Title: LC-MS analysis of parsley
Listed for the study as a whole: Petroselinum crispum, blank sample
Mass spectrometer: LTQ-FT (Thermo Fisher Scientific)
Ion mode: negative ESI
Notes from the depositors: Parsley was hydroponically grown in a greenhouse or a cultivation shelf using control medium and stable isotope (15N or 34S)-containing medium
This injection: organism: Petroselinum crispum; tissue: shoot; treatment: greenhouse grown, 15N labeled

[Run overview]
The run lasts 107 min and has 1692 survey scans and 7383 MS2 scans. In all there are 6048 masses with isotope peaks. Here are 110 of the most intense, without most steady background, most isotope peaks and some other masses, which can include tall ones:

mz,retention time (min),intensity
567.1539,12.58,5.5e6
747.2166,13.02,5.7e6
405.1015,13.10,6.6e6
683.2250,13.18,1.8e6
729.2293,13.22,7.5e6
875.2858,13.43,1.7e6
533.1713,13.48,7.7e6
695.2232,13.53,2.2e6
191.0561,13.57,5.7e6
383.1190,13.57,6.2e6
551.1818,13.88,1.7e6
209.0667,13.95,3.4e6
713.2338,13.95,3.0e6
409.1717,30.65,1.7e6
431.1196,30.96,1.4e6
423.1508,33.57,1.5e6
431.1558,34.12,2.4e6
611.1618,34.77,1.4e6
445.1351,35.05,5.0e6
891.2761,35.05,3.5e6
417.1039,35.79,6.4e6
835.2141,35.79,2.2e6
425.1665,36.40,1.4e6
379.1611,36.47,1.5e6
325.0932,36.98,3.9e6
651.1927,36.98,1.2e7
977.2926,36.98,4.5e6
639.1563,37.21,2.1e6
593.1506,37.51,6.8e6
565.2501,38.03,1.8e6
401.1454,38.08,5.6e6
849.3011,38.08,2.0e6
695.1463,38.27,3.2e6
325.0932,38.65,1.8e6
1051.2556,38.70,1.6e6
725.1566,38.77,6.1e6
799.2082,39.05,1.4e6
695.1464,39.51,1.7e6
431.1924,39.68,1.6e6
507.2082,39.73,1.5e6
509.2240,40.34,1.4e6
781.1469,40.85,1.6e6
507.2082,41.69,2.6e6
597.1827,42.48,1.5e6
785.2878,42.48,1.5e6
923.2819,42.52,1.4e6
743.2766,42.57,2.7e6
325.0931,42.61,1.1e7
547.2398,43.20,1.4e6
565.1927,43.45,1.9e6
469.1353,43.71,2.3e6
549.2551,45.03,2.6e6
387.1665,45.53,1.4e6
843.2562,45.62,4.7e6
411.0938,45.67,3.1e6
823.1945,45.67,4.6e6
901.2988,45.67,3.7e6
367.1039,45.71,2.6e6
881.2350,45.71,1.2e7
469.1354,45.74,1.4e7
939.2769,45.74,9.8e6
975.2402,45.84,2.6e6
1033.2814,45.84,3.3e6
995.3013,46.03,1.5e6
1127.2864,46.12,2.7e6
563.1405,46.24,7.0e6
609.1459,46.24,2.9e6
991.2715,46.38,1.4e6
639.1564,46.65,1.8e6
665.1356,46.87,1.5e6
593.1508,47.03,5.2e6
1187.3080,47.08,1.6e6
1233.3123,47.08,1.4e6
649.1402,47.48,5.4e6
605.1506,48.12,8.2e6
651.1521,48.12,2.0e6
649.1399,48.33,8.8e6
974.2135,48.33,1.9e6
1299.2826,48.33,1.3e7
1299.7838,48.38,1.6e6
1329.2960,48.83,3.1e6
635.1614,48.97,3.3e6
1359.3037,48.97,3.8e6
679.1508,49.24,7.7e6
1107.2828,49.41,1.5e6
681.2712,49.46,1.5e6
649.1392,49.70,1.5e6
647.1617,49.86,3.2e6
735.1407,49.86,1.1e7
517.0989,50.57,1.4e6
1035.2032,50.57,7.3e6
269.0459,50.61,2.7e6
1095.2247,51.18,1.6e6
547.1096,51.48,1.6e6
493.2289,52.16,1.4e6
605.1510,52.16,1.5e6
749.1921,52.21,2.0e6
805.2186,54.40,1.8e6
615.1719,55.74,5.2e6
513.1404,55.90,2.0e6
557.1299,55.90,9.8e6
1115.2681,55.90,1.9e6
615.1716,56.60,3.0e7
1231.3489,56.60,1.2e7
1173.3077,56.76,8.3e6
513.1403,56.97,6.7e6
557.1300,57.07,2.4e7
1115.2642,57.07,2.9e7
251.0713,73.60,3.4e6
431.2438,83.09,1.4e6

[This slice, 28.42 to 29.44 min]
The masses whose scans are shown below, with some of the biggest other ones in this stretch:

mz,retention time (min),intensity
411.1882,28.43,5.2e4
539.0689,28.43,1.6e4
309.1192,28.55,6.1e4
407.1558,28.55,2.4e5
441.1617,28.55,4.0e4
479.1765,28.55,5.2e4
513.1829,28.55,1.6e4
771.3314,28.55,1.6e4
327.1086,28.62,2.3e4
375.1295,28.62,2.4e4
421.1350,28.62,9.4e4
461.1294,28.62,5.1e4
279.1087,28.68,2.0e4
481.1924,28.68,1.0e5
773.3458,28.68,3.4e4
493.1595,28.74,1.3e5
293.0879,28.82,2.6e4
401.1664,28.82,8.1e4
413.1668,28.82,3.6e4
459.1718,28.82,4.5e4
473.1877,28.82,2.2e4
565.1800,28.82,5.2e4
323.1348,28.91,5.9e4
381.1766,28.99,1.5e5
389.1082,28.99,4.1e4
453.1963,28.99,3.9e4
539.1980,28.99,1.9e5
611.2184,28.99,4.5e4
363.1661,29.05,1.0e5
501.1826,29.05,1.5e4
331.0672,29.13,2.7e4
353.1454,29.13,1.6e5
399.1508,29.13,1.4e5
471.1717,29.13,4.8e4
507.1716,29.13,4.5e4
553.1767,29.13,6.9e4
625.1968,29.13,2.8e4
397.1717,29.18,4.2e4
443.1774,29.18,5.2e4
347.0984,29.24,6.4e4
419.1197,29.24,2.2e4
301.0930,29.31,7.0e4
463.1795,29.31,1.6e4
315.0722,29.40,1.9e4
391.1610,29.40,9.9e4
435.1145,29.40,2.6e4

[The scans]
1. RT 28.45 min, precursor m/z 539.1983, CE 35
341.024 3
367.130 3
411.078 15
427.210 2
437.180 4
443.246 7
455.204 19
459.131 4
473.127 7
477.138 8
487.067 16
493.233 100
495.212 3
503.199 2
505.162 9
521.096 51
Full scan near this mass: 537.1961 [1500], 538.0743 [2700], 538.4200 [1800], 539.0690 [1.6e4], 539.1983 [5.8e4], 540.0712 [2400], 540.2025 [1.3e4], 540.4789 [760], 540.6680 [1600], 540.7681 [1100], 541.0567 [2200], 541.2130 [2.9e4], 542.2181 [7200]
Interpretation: Ion formula probably C22H35O15-. This scan alone may not settle the call. Some main peaks are unassigned, so the spectrum may be mixed.

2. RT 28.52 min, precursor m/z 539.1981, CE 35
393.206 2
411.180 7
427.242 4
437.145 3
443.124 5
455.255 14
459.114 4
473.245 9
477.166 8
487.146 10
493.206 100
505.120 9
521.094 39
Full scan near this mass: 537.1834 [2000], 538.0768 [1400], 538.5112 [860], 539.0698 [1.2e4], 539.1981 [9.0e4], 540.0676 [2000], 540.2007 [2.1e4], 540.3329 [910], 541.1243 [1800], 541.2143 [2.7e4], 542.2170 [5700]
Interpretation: Ion formula probably C22H35O15-. This scan alone may not settle the call. Some main peaks are unassigned, so the spectrum may be mixed.

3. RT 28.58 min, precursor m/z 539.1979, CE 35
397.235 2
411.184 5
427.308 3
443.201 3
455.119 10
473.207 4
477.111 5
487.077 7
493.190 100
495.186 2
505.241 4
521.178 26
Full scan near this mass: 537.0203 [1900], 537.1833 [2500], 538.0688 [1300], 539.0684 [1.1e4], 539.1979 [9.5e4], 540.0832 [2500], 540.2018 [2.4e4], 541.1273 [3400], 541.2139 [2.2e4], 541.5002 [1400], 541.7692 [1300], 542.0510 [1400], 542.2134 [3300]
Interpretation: Ion formula probably C22H35O15-. This scan alone may not settle the call.

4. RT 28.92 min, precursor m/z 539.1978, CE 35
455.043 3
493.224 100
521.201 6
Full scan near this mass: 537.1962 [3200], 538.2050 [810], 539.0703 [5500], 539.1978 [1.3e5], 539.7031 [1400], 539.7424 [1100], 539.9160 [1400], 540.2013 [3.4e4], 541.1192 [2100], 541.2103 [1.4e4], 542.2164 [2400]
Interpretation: Ion formula probably C22H35O15-. This scan alone may not settle the call. Some main peaks are unassigned, so the spectrum may be mixed.

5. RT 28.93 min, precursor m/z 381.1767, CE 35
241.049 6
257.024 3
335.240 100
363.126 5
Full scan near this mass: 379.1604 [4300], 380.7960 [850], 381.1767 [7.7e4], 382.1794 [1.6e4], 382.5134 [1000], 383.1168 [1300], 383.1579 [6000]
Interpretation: Ion formula probably C16H29O10-. This scan alone may not settle the call. Some main peaks are unassigned, so the spectrum may be mixed.

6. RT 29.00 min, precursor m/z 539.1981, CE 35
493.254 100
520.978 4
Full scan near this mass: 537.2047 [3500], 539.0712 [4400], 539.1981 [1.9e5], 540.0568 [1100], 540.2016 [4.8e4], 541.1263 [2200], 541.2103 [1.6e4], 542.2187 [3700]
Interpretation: Ion formula probably C22H35O15-. This scan alone may not settle the call. Some main peaks are unassigned, so the spectrum may be mixed.

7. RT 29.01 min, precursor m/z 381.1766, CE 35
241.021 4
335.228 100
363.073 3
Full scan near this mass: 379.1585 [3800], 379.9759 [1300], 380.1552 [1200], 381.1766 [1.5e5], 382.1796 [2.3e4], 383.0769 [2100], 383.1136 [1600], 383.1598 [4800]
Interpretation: Ion formula probably C16H29O10-. This scan alone may not settle the call. Some main peaks are unassigned, so the spectrum may be mixed.

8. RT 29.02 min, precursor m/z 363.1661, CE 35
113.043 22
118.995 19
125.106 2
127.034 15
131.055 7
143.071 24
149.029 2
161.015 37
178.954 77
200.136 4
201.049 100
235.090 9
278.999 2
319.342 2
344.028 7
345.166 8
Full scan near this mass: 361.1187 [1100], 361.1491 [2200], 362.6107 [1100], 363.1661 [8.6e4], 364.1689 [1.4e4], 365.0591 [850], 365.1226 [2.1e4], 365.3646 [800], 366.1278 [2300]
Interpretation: Ion formula probably C16H27O9-. This ion alone may not settle the call. Some main peaks are unassigned, so the spectrum may be mixed.

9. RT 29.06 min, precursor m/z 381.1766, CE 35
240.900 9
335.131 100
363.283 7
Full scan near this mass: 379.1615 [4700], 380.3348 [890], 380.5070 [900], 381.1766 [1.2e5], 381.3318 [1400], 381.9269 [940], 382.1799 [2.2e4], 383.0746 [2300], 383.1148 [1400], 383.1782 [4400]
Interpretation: Ion formula probably C16H29O10-. This scan alone may not settle the call. Some main peaks are unassigned, so the spectrum may be mixed.

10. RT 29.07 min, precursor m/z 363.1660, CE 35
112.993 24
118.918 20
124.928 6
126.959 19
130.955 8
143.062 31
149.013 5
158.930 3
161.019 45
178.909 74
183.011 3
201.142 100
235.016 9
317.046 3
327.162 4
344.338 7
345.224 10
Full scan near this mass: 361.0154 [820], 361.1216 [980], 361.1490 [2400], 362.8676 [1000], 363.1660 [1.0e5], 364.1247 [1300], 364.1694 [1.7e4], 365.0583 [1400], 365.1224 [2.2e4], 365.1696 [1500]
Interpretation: Ion formula probably C16H27O9-. This ion alone may not settle the call. Some main peaks are unassigned, so the spectrum may be mixed.

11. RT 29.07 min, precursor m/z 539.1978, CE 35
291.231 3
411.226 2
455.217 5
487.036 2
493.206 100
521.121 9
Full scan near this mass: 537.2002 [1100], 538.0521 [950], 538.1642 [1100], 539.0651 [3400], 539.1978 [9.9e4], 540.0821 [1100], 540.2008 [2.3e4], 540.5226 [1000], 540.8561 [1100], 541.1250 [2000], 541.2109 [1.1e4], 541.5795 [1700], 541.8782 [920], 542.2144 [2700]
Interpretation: Ion formula probably C22H35O15-. This scan alone may not settle the call. Some main peaks are unassigned, so the spectrum may be mixed.

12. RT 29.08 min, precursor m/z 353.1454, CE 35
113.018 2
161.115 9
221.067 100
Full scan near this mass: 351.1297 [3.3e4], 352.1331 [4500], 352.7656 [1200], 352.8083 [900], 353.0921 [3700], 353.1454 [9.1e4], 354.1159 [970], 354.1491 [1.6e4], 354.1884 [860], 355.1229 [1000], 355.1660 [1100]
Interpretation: Ion formula probably C14H25O10-.
Fragment ions: m/z 221.067 C8H13O7-

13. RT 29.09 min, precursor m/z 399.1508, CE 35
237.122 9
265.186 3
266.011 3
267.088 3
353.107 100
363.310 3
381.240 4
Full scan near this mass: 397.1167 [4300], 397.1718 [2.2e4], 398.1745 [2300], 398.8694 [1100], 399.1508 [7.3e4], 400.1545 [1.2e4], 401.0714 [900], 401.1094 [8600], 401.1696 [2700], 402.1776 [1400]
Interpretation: Ion formula probably C15H27O12-. This ion alone may not settle the call.
Fragment ions: m/z 353.107 C13H21O11- (loss of C2H6O)

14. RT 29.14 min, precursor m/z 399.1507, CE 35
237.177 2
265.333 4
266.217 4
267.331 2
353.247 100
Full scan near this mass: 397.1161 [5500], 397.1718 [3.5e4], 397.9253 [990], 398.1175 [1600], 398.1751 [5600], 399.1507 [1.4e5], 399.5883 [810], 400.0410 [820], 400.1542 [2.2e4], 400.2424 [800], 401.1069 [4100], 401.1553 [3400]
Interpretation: Ion formula probably C15H27O12-. This ion alone may not settle the call. Some main peaks are unassigned, so the spectrum may be mixed.

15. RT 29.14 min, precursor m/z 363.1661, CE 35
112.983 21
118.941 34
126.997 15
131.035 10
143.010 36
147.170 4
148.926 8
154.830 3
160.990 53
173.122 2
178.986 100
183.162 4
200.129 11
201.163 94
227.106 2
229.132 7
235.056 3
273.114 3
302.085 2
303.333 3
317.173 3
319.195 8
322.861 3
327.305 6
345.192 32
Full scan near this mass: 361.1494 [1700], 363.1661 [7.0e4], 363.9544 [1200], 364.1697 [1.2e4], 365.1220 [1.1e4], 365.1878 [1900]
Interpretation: Ion formula probably C16H27O9-. This ion alone may not settle the call. Some main peaks are unassigned, so the spectrum may be mixed.

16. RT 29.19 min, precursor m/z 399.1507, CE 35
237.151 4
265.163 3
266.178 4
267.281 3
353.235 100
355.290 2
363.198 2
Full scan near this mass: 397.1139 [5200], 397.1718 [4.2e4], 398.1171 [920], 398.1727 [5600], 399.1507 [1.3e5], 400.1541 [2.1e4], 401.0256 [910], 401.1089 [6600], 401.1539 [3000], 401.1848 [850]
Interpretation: Ion formula probably C15H27O12-. This ion alone may not settle the call. Some main peaks are unassigned, so the spectrum may be mixed.

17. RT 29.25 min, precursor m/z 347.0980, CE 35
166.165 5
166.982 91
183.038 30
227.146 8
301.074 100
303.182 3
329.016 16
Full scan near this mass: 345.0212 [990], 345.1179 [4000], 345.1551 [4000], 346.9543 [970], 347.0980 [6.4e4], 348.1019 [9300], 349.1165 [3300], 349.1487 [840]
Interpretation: Ion formula probably C14H19O10-. This ion alone may not settle the call. Some main peaks are unassigned, so the spectrum may be mixed.

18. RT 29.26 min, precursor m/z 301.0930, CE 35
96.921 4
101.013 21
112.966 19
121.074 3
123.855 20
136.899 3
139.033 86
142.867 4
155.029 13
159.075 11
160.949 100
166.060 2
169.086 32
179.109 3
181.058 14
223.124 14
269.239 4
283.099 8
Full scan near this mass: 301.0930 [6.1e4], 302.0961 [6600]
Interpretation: Ion formula probably C13H17O8-. This scan alone may not settle the call. Some main peaks are unassigned, so the spectrum may be mixed.

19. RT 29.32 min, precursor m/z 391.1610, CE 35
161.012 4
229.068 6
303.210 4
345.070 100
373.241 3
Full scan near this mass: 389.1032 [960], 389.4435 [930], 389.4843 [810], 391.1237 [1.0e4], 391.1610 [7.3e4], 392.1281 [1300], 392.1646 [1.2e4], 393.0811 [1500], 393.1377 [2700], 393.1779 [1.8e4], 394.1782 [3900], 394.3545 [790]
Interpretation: Ion formula probably C17H27O10-. This ion alone may not settle the call. Some main peaks are unassigned, so the spectrum may be mixed.

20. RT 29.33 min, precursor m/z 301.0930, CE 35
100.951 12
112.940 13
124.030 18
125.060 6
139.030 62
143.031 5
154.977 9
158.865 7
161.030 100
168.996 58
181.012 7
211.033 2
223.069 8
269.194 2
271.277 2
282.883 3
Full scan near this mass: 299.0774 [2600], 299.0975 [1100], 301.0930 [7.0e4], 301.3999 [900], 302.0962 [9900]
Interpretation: Ion formula probably C13H17O8-. This scan alone may not settle the call. Some main peaks are unassigned, so the spectrum may be mixed.

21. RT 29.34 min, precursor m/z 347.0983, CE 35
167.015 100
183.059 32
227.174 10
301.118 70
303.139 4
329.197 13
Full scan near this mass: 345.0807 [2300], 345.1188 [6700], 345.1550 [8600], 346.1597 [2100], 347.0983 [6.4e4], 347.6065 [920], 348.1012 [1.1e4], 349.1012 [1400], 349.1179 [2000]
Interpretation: Ion formula probably C14H19O10-. This ion alone may not settle the call. Some main peaks are unassigned, so the spectrum may be mixed.

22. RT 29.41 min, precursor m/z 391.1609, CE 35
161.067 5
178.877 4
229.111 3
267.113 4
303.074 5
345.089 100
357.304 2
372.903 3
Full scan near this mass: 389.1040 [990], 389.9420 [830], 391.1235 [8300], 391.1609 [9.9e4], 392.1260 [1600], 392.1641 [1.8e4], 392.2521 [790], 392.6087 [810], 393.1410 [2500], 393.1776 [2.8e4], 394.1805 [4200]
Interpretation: Ion formula probably C17H27O10-. This ion alone may not settle the call. Some main peaks are unassigned, so the spectrum may be mixed.

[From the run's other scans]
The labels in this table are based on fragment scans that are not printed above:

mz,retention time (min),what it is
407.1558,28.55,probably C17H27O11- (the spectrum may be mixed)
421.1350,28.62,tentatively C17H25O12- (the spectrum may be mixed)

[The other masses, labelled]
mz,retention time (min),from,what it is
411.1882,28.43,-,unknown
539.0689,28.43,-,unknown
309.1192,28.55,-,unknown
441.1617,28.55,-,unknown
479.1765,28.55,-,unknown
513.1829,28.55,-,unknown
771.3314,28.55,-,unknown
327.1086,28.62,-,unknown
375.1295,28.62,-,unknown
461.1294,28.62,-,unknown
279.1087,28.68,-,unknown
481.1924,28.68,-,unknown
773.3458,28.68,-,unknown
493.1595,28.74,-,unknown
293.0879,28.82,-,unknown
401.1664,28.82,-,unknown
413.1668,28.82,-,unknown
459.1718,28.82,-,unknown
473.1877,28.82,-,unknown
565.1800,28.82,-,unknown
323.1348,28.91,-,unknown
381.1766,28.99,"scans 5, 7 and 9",tentatively C16H29O10- (the spectrum may be mixed)
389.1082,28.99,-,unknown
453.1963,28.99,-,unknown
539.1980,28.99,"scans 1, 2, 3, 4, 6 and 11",tentatively C22H35O15- (the spectrum may be mixed)
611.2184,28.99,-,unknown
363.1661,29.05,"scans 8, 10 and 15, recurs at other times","tentatively C16H27O9- (the spectrum may be mixed) (perhaps background, or a peak's tail)"
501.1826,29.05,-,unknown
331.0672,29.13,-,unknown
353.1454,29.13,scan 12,tentatively C14H25O10-
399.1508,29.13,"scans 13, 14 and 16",tentatively C15H27O12-
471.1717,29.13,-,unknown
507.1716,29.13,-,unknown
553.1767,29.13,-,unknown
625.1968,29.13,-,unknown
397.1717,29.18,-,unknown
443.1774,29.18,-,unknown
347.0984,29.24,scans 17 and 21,tentatively C14H19O10- (the spectrum may be mixed)
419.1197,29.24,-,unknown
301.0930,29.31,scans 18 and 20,tentatively C13H17O8- (the spectrum may be mixed)
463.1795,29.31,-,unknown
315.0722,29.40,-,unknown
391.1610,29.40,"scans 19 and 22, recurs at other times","tentatively C17H27O10- (the spectrum may be mixed) (perhaps background, or a peak's tail)"
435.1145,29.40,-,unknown